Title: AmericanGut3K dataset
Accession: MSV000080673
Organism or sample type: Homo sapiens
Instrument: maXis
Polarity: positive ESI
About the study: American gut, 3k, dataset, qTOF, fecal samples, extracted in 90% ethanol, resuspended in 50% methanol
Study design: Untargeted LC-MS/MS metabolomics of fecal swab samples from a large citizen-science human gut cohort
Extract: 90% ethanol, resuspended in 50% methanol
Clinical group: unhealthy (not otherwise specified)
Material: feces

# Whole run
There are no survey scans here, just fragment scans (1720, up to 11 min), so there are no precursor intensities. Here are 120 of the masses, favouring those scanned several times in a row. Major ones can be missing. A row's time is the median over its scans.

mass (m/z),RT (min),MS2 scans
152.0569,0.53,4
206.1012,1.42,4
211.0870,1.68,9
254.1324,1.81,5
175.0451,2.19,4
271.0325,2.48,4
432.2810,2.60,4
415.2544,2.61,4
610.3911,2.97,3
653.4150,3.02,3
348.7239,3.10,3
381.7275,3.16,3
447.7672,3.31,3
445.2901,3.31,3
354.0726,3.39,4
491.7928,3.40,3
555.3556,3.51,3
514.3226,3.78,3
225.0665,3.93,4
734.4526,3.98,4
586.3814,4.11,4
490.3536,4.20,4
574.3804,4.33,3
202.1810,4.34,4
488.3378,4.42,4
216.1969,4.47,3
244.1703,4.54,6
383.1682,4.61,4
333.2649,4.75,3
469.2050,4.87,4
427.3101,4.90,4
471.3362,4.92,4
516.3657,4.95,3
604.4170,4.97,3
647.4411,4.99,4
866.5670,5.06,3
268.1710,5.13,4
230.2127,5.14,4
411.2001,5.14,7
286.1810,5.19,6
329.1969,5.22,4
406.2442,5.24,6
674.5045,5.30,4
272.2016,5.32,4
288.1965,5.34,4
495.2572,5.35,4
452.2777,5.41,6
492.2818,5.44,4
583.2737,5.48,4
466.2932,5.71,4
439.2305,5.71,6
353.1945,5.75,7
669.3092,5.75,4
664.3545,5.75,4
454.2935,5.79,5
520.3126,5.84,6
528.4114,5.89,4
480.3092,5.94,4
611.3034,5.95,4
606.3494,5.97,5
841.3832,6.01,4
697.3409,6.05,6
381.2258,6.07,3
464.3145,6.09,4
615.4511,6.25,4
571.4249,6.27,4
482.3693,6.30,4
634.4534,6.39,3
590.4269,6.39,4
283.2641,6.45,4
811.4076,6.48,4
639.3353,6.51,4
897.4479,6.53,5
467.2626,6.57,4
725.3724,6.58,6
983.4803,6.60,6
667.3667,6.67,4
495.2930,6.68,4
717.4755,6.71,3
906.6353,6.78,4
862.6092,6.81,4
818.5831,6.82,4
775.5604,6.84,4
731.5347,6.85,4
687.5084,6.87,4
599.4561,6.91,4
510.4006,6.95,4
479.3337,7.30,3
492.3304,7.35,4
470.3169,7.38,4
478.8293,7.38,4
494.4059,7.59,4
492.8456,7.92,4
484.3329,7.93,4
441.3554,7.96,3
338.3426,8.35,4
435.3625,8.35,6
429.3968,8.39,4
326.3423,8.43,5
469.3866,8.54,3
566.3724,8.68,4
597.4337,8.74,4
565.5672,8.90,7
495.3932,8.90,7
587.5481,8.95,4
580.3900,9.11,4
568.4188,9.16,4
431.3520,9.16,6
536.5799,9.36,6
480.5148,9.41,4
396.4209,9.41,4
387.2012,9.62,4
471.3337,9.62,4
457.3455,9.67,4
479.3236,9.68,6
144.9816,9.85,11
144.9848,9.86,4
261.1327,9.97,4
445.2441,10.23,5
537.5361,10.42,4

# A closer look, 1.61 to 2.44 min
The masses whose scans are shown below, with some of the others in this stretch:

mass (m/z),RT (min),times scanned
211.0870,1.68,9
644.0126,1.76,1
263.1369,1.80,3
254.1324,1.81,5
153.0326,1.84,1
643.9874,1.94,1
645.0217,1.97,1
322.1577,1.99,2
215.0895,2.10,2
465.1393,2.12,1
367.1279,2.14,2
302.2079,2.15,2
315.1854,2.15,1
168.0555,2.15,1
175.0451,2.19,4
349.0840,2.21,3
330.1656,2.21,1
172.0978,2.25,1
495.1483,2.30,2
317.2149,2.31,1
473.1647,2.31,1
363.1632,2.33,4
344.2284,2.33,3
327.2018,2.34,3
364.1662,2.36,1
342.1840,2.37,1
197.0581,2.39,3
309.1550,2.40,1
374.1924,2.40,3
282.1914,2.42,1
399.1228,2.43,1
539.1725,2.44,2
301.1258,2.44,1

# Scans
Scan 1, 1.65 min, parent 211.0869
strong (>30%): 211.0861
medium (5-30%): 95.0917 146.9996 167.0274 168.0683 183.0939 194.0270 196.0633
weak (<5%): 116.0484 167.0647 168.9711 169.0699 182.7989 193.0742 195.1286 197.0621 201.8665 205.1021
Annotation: Composition C13H11N2O+; not identified further. This scan alone may not settle the call.

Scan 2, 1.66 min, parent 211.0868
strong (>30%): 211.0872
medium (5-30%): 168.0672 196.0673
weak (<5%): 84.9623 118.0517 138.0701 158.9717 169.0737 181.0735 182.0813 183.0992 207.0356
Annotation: Composition C13H11N2O+; not identified further. This scan alone may not settle the call.

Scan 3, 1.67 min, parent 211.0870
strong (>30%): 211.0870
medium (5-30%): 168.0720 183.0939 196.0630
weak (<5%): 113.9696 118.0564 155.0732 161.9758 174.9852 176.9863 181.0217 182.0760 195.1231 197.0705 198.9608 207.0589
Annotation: Composition C13H11N2O+; not identified further. This scan alone may not settle the call.

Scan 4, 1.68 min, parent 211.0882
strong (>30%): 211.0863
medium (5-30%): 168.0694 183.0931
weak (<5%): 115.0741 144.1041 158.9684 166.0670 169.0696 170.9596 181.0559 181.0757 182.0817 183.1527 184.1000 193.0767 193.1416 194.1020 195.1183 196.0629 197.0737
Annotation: Neutral losses: H2O to 193.0767, CO to 183.0931. Tentative formulas, best first: C11H16O2P+ 0.28.

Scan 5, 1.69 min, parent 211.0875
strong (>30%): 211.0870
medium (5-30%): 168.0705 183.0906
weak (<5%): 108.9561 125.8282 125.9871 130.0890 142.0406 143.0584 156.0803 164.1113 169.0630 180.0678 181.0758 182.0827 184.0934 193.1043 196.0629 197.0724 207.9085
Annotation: Composition C13H11N2O+; not identified further. This scan alone may not settle the call.

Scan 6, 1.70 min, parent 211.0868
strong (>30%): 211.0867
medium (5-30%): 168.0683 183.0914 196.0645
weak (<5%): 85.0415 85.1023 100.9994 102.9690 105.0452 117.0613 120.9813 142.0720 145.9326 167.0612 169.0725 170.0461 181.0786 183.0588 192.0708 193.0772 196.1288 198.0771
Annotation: C13H11N2O+; most likely C13H10N2O as [M+H]+. No structure assigned. This scan alone may not settle the call. (p = 0.91).
Candidates, with the chance of each: Pyocyanin, C[n+]1c2ccccc2nc2c([O-])cccc21 as [M+H]+: 0.47; C[n+]1c2ccccc2nc2cc(O)ccc21 as [M]+: 0.08; none of these: 0.45
Peaks: m/z 105.0452 C6H5N2+; m/z 168.0683 C11H8N2+•; m/z 170.0461 C10H6N2O+•; m/z 183.0914 C12H11N2+ (CO lost); m/z 211.0867 precursor

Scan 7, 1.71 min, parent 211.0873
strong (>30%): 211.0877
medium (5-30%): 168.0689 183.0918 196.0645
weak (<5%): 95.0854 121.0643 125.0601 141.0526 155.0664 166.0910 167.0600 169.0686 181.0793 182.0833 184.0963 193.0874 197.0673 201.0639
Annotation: C13H11N2O+; most likely C13H10N2O as [M+H]+. No structure assigned. This scan alone may not settle the call. (p = 0.84).
Candidates, with the chance of each: Pyocyanin, C[n+]1c2ccccc2nc2c([O-])cccc21 as [M+H]+: 0.35; C[n+]1c2ccccc2nc2cc(O)ccc21 as [M]+: 0.06; none of these: 0.59
Peaks: m/z 167.0600 C11H7N2+ (C2H4O lost); m/z 168.0689 C11H8N2+•; m/z 183.0918 C12H11N2+ (CO lost); m/z 211.0877 precursor

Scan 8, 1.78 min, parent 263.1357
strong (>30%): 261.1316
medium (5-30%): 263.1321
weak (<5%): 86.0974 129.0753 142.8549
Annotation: Ion formula probably C12H20N2NaO3+. This ion alone may not settle the call.

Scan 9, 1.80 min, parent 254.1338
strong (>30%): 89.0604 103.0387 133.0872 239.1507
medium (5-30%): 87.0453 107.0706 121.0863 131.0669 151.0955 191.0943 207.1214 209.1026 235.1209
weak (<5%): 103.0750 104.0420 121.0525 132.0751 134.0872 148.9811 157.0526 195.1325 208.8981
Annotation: Likely magnesium adduct ion: MgC8H21N3O3Na+. (p = 0.52)

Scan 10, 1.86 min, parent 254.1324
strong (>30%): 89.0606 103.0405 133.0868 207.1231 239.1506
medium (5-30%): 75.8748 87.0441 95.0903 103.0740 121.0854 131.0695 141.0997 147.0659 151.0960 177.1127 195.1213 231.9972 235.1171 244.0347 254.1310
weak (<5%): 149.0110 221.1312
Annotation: Fragments with one fitting formula: 121.0854 C5H13O3+.

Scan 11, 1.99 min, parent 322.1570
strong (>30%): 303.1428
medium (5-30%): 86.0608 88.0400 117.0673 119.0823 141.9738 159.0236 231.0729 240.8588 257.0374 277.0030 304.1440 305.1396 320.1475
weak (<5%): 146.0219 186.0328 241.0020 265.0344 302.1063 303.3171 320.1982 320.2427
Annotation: Ion formula probably C19H20N3O2+. This scan alone may not settle the call.

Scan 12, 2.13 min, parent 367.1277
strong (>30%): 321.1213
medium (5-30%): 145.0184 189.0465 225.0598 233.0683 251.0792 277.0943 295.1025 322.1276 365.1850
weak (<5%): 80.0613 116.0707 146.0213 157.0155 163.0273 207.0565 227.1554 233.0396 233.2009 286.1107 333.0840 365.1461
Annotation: Ion formula probably C20H19N2O5+. This scan alone may not settle the call. (p = 0.90).
Peaks: m/z 233.0683 C12H11NO4+•; m/z 251.0792 C12H13NO5+•; m/z 277.0943 C14H15NO5+•; m/z 321.1213 C19H17N2O3+ (CH2O2 lost)

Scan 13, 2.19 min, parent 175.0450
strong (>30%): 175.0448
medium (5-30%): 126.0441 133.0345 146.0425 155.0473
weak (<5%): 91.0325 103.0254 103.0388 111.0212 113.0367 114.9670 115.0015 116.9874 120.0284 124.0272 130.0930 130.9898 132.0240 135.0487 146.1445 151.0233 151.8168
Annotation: Neutral losses: C2H2O to 133.0345. Fragments with one fitting formula: 115.0015 C4H3O4+.

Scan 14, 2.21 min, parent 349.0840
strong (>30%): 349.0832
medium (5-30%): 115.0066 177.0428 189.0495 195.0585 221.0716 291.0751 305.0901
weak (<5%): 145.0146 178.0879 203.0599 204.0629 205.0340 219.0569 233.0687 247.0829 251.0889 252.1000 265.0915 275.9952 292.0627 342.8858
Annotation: Tentatively Tacapenem, CC(O)C1C(=O)N2C(C(=O)O)=C(SC3CNC(=O)C3)C(C)C12 (C14H18N2O5S, [M+Na]+). (p = 0.68).
Candidates for C14H18N2O5S [M+Na]+, with the chance of each: Tacapenem, CC(O)C1C(=O)N2C(C(=O)O)=C(SC3CNC(=O)C3)C(C)C12: 0.68; none of these: 0.32
Peaks: m/z 189.0495 C6H9N2O5+; m/z 195.0585 C9H11N2OS+; m/z 203.0599 C9H12N2NaS+; m/z 204.0629 C9H11NNaO3+; m/z 205.0340 C8H8NNaO4+•; m/z 221.0716 C9H14N2NaOS+; m/z 251.0889 C11H16NaO5+ (C3H2N2S lost); m/z 252.1000 C14H15NNaO2+ (H3NO3S lost); m/z 265.0915 C11H16NNaO5+•; m/z 291.0751 C12H16N2NaO3S+ (C2H2O2 lost); m/z 292.0627 C14H14NO4S+; m/z 349.0832 precursor

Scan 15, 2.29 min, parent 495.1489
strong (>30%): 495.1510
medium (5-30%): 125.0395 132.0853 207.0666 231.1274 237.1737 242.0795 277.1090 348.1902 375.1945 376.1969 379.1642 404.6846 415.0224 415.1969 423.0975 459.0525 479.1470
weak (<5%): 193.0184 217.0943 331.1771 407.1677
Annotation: Ion formula probably C19H28KN4O9+. This ion alone may not settle the call.

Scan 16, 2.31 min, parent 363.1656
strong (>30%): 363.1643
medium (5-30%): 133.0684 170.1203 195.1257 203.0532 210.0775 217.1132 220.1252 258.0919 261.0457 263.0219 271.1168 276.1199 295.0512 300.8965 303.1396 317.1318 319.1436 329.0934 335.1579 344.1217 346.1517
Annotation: Ion formula probably C17H23N4O5+. This ion alone may not settle the call.

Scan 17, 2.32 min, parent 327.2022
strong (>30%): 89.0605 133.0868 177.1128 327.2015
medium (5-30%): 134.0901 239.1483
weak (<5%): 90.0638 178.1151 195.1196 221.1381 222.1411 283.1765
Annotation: Composition C14H31O8+; not identified further. This scan alone may not settle the call. (p = 0.98).
Peaks: m/z 89.0605 C4H9O2+; m/z 177.1128 C8H17O4+; m/z 221.1381 C10H21O5+; m/z 239.1483 C10H23O6+ (C4H8O2 lost); m/z 327.2015 precursor

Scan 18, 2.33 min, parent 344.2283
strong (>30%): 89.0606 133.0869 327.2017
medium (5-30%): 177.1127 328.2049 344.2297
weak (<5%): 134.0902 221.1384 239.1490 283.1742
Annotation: [M+NH4]+ of C14H30O8: heptaethylene glycol, OCCOCCOCCOCCOCCOCCOCCO. (p = 0.97). Likely class: Organooxygen compounds.
Candidates for C14H30O8 [M+NH4]+, with the chance of each: heptaethylene glycol, OCCOCCOCCOCCOCCOCCOCCO: 0.97; none of these: 0.03
Peaks: m/z 89.0606 C4H9O2+; m/z 177.1127 C8H17O4+; m/z 327.2017 C14H31O8+ (NH3 lost); m/z 344.2297 precursor

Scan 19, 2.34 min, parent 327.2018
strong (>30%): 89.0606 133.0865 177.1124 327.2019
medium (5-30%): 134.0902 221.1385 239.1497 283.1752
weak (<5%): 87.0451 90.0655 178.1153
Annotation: Appears at about the same time as scan 18, and together they fit one molecule, C14H30O8, as [M+NH4]+ there and [M+H]+ here. That would make the ion C14H31O8+.
Peaks: m/z 177.1124 C8H17O4+; m/z 221.1385 C10H21O5+; m/z 239.1497 C10H23O6+ (C4H8O2 lost); m/z 283.1752 C12H27O7+ (C2H4O lost); m/z 327.2019 precursor

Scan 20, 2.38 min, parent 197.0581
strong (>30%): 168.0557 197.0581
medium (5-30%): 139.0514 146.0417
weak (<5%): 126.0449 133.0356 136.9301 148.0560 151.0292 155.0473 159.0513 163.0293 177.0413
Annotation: Ion formula probably C11H10NaO2+. This ion alone may not settle the call.

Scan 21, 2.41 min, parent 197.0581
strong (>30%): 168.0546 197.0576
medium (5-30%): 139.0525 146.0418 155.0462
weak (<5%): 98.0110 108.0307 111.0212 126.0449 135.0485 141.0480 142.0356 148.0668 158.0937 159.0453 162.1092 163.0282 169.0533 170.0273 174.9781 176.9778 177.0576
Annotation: Ion formula probably C11H10NaO2+. This ion alone may not settle the call. (p = 0.50).
Peaks: m/z 155.0462 C9H8NaO+ (C2H2O lost); m/z 168.0546 C10H9NaO+•; m/z 197.0576 precursor

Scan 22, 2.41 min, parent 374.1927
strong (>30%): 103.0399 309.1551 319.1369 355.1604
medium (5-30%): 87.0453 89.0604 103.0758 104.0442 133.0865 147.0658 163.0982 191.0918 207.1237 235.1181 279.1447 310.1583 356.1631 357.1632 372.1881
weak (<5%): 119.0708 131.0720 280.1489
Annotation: Fragments with one fitting formula: 103.0758 C5H11O2+, 89.0604 C4H9O2+.

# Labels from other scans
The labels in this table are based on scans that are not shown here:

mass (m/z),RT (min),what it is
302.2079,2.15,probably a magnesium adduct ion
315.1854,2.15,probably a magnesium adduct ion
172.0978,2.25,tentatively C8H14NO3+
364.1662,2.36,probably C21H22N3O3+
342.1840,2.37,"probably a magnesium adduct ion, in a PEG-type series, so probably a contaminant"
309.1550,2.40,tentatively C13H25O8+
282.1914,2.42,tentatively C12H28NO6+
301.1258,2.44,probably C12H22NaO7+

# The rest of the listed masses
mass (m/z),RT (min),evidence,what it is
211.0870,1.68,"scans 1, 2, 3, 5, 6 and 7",probably C13H10N2O [M+H]+
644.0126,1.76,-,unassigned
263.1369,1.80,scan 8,tentatively C12H20N2NaO3+
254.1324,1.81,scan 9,probably a magnesium adduct ion
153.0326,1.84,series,"probably a PEG-type polymer or detergent, one of a series with steps of C2H4O"
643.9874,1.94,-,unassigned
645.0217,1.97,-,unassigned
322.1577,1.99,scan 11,tentatively C19H20N3O2+
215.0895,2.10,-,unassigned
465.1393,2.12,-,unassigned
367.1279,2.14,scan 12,tentatively C20H19N2O5+
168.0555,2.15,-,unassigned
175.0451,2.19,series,"probably a PEG-type polymer or detergent, one of a series with steps of C2H4O"
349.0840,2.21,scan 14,"tentatively Tacapenem, C14H18N2O5S [M+Na]+"
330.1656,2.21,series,"probably a PEG-type polymer or detergent, one of a series with steps of C2H4O"
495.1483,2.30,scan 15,tentatively C19H28KN4O9+
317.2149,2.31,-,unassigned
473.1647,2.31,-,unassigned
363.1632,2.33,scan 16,tentatively C17H23N4O5+
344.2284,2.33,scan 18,"heptaethylene glycol, C14H30O8 [M+NH4]+, usually a lab contaminant"
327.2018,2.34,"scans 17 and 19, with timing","probably [M+H]+ of the molecule that gives 344.2284 (heptaethylene glycol), usually a lab contaminant"
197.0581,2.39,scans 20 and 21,"tentatively C11H10NaO2+, in a PEG-type series, so probably a contaminant"
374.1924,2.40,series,"probably a PEG-type polymer or detergent, one of a series with steps of C2H4O"
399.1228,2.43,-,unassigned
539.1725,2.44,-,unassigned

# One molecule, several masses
- At 2.33 min, 2 masses probably come from one molecule, heptaethylene glycol (C14H30O8), usually a lab contaminant: 344.2284 [M+NH4]+ and 327.2018 [M+H]+.